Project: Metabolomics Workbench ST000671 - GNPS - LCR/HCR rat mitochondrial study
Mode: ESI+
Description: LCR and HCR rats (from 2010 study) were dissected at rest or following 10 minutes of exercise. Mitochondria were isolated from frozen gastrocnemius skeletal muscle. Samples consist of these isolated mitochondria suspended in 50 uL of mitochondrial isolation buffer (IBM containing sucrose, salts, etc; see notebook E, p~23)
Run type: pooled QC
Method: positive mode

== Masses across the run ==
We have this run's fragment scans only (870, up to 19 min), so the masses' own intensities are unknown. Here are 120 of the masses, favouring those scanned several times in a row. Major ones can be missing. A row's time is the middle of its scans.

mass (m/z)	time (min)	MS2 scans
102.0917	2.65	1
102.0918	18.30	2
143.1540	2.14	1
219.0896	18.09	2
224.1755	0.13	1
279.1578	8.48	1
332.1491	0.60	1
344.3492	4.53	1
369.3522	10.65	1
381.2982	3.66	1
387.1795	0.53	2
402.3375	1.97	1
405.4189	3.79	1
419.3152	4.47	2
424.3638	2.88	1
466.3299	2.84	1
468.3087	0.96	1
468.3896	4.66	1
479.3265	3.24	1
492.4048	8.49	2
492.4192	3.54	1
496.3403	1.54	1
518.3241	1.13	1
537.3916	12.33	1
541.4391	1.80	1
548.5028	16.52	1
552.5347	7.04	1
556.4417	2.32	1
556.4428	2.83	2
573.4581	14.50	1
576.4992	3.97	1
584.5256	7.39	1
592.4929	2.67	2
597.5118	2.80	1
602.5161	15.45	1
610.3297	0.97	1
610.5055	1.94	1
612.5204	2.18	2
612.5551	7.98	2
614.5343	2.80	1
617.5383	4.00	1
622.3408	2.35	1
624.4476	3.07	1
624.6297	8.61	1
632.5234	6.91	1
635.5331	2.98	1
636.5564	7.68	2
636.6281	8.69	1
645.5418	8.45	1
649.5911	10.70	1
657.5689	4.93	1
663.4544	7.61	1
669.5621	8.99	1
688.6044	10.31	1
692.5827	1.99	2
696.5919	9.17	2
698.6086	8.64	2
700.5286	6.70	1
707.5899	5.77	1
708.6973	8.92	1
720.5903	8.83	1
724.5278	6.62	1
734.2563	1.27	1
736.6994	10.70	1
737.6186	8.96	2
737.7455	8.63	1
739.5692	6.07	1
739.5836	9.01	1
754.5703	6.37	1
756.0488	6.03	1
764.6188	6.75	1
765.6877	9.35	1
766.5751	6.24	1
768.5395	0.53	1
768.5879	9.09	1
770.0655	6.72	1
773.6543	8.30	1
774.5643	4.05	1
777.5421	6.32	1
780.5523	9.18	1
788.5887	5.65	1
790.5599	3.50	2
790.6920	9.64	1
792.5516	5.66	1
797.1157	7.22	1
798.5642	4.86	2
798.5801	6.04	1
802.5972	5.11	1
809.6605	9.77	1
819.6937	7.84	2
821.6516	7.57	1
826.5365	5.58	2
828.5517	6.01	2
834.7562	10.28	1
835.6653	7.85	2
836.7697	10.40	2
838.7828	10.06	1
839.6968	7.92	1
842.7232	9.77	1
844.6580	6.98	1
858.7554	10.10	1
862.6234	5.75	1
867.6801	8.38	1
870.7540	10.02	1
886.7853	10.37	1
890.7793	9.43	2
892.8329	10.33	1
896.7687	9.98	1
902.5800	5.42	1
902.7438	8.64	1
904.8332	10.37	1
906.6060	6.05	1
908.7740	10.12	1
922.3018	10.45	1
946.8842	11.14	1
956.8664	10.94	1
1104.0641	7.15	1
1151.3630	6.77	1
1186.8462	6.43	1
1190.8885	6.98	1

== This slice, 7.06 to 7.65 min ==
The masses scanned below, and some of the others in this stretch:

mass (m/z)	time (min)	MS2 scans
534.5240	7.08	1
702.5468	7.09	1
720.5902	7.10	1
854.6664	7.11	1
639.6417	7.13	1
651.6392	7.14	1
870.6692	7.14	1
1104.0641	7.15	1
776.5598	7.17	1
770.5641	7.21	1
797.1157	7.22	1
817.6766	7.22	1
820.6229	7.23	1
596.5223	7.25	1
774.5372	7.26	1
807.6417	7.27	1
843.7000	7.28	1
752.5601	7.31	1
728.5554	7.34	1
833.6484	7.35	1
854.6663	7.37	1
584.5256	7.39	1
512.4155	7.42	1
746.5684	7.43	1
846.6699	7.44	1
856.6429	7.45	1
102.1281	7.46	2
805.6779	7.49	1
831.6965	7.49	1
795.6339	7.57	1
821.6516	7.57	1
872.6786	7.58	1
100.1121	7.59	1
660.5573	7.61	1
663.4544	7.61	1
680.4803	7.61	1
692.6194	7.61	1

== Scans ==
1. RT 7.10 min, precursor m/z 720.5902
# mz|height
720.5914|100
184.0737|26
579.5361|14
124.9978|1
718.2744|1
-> Likely the lipid PC O-32:0 (C40H82NO7P, [M+H]+). (p = 0.84).
Assigned peaks: 720.5914: precursor | 579.5361: C37H71O4+ | 184.0737: C5H15NO4P+

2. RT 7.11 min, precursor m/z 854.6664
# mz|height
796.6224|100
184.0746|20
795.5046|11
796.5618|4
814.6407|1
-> Ion formula probably C49H93NO8P+. (p = 0.53).
Assigned peaks: 796.6224: C46H87NO7P+ loss of C3H6O | 184.0746: C5H15NO4P+

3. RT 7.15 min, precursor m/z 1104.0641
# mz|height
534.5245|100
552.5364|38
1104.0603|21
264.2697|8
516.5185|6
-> Ion formula probably C70H139N2O6+. Some main peaks are unassigned, so the spectrum may be mixed.

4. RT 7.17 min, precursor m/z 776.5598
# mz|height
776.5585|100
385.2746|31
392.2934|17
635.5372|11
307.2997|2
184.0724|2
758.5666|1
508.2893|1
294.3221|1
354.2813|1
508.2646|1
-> A weak lead: PE O-40:7, C45H78NO7P, [M+H]+. (p = 0.51).
Assigned peaks: 776.5585: precursor | 385.2746: C25H37O3+ | 307.2997: C21H39O+

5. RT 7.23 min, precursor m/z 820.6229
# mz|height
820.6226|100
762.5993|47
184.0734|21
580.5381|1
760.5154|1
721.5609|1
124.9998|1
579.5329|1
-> Ion formula probably C48H87NO7P+. This scan alone may not settle the call.

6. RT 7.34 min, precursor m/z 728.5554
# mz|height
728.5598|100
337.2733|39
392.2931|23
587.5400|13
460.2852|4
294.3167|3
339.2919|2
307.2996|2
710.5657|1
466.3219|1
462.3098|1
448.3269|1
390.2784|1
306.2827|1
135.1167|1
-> A weak lead: PE O-36:3, C41H78NO7P, [M+H]+. (p = 0.52).
Assigned peaks: 728.5598: precursor | 587.5400: C39H71O3+ loss of C2H8NO4P | 460.2852: C23H43NO6P+ | 337.2733: C21H37O3+ | 307.2996: C21H39O+ | 294.3167: C20H40N+

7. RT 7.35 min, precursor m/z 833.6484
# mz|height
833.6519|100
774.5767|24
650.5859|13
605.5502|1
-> [M+Na]+ of SM 42:3;O2, C47H91N2O6P. (p = 1.00).
Assigned peaks: 833.6519: precursor | 774.5767: C44H82NNaO6P+ loss of C3H9N

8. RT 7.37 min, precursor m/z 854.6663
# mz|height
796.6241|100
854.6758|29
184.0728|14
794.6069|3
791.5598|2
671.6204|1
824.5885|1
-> Ion formula probably C47H94NNaO8P+. Another ion of the same compound would help confirm this.

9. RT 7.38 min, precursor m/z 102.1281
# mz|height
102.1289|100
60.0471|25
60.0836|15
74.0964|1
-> Ion formula probably C6H16N+.

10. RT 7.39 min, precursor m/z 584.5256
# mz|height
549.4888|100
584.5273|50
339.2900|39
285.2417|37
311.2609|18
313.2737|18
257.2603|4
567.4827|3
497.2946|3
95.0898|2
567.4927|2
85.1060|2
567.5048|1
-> Level 3: DG 32:1 | C35H66O5 | [M+NH4]+. Sum composition; the individual chains are not resolved.
Assigned peaks: 584.5273: precursor | 549.4888: C35H65O4+ loss of H2O + NH3 | 339.2900: C21H39O3+ | 313.2737: C19H37O3+ | 311.2609: C22H33N+• | 285.2417: C17H33O3+

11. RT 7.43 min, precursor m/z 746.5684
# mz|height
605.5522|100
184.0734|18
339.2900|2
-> Ion formula C41H81NO8P+; adduct and structure open. (p = 1.00). Class: Glycerophospholipids.
Assigned peaks: 605.5522: C39H73O4+ loss of C2H8NO4P | 184.0734: C5H15NO4P+

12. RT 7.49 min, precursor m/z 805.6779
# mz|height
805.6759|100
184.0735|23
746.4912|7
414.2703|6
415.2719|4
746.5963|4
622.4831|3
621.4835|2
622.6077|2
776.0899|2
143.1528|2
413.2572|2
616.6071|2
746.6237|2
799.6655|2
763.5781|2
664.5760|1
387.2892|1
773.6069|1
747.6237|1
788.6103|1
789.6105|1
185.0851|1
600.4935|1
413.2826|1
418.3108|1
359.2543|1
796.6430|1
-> A weak lead: PC O-37:1, C45H90NO7P, [M+NH4]+. (p = 0.60).
Assigned peaks: 805.6759: precursor | 747.6237: C43H88O7P+ loss of C2H6N2 | 622.4831: C33H69NO7P+ loss of C12H25N | 621.4835: C34H70O7P+ loss of C11H24N2 | 387.2892: C25H39O3+ | 184.0735: C5H15NO4P+

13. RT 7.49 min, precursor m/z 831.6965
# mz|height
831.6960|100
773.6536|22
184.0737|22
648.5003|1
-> Ion formula probably C47H96N2O7P+. Another ion of the same compound would help confirm this. (p = 0.78).
Assigned peaks: 831.6960: precursor | 773.6536: C44H90N2O6P+ loss of C3H6O | 184.0737: C5H15NO4P+

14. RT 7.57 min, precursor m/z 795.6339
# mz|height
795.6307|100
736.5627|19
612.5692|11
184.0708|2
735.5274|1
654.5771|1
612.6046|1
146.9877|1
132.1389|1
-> C44H89N2NaO6P+; most likely C44H89N2O6P as [M+Na]+. No structure assigned. (p = 0.86). Class: Sphingolipids. This scan alone may not settle the call.
Assigned peaks: 795.6307: precursor | 736.5627: C41H80NNaO6P+ loss of C3H9N

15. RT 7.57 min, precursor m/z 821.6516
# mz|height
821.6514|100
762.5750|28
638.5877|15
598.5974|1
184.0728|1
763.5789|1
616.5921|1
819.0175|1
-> C46H91N2NaO6P+; most likely C46H91N2O6P as [M+Na]+. No structure assigned. (p = 0.99).
Assigned peaks: 821.6514: precursor | 762.5750: C43H82NNaO6P+ loss of C3H9N

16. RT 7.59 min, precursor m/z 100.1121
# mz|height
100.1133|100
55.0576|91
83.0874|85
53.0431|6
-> Ion formula C6H14N+; adduct and structure open.

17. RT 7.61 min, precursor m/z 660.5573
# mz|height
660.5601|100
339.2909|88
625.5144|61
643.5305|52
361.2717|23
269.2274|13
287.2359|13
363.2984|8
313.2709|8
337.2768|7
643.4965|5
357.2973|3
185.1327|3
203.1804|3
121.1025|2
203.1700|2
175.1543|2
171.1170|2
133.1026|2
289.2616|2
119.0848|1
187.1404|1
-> C41H74NO5+; most likely C41H70O5 as [M+NH4]+. No structure assigned. (p = 0.99). Class: Glycerolipids.
Assigned peaks: 660.5601: precursor | 643.5305: C41H71O5+ loss of NH3 | 339.2909: C21H39O3+ | 287.2359: C20H31O+ | 269.2274: C20H29+

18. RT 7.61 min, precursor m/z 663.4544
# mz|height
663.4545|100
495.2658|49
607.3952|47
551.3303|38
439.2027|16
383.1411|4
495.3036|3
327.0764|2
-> [M+H]+ of Tris(2,4-di-tert-butylphenyl)phosphate (C42H63O4P); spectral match. CC(C)(C)c1ccc(OP(=O)(Oc2ccc(C(C)(C)C)cc2C(C)(C)C)Oc2ccc(C(C)(C)C)cc2C(C)(C)C)c(C(C)(C)C)c1.
Assigned peaks: 663.4545: precursor | 607.3952: C38H56O4P+ loss of C4H8 | 551.3303: C34H48O4P+ loss of C8H16 | 495.2658: C30H40O4P+ loss of C12H24 | 439.2027: C26H32O4P+ | 383.1411: C22H24O4P+

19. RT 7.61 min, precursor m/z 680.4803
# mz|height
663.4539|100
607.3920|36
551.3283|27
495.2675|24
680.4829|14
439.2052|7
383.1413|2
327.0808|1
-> Elutes with scan 18, and the two masses fit one molecule, C42H63O4P, as [M+H]+ there and [M+NH4]+ here. [M+NH4]+ of C42H63O4P, probably Tris(2,4-di-tert-butylphenyl)phosphate, CC(C)(C)c1ccc(OP(=O)(Oc2ccc(C(C)(C)C)cc2C(C)(C)C)Oc2ccc(C(C)(C)C)cc2C(C)(C)C)c(C(C)(C)C)c1. (p = 0.73). Class: Organic phosphoric acids and derivatives.
Assigned peaks: 680.4829: precursor | 663.4539: C42H64O4P+ loss of NH3 | 607.3920: C38H56O4P+ loss of C4H11N | 551.3283: C34H48O4P+ loss of C8H19N | 495.2675: C30H40O4P+ loss of C12H27N | 439.2052: C26H32O4P+
Possible structures for C42H63O4P [M+NH4]+ (probability): 0.73 Tris(2,4-di-tert-butylphenyl)phosphate, CC(C)(C)c1ccc(OP(=O)(Oc2ccc(C(C)(C)C)cc2C(C)(C)C)Oc2ccc(C(C)(C)C)cc2C(C)(C)C)c(C(C)(C)C)c1 | 0.04 tris(3,5-ditert-butylphenyl) phosphate, CC(C)(C)c1cc(OP(=O)(Oc2cc(C(C)(C)C)cc(C(C)(C)C)c2)Oc2cc(C(C)(C)C)cc(C(C)(C)C)c2)cc(C(C)(C)C)c1 | 0.23 not listed

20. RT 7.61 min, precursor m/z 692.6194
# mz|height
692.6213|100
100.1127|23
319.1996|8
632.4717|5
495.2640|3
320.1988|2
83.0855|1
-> C43H82NO5+; most likely C43H81NO5 as [M+H]+. No structure assigned. (p = 0.79).
Assigned peaks: 692.6213: precursor | 100.1127: C6H14N+

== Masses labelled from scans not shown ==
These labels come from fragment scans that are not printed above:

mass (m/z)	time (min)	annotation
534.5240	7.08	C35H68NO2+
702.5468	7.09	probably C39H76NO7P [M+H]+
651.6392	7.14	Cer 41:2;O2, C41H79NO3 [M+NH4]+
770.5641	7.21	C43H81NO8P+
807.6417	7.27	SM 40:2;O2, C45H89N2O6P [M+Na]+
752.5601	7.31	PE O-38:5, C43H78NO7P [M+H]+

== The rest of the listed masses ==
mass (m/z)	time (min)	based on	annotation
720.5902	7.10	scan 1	likely PC O-32:0, C40H82NO7P [M+H]+
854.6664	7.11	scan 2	tentatively C49H93NO8P+
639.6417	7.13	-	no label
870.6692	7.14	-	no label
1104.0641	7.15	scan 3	tentatively C70H139N2O6+ (the spectrum may be mixed)
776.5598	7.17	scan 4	tentatively PE O-40:7, C45H78NO7P [M+H]+
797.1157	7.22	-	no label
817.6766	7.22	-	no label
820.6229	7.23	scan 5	tentatively C48H87NO7P+
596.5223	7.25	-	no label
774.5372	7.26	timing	probably [M+Na]+ of the molecule that gives 752.5601 (PE O-38:5)
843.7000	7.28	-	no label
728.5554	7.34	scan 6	tentatively PE O-36:3, C41H78NO7P [M+H]+
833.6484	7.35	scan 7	SM 42:3;O2, C47H91N2O6P [M+Na]+
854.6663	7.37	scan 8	tentatively C47H94NNaO8P+
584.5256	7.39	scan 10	DG 32:1, C35H66O5 [M+NH4]+
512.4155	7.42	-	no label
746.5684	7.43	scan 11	C41H81NO8P+
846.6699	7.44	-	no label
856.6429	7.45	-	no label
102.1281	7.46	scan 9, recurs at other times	tentatively C6H16N+ (perhaps background, or a peak's tail)
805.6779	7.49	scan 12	tentatively PC O-37:1, C45H90NO7P [M+NH4]+
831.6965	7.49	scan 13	tentatively C47H96N2O7P+
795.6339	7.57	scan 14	probably C44H89N2O6P [M+Na]+
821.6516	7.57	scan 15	probably C46H91N2O6P [M+Na]+
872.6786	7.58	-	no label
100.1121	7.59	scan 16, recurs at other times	probably C6H14N+ (perhaps background, or a peak's tail)
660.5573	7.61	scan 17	probably C41H70O5 [M+NH4]+
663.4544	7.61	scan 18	putatively Tris(2,4-di-tert-butylphenyl)phosphate, C42H63O4P [M+H]+, usually a lab contaminant
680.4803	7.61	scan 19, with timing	probably [M+NH4]+ of the molecule that gives 663.4544 (putatively Tris(2,4-di-tert-butylphenyl)phosphate), usually a lab contaminant
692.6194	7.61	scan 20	probably C43H81NO5 [M+H]+

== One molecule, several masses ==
- At 7.31 min, 2 masses probably come from one molecule, PE O-38:5 (C43H78NO7P): 752.5601 [M+H]+ and 774.5372 [M+Na]+.
- At 7.61 min, 2 masses probably come from one molecule, putatively Tris(2,4-di-tert-butylphenyl)phosphate (C42H63O4P), usually a lab contaminant: 663.4544 [M+H]+ and 680.4803 [M+NH4]+.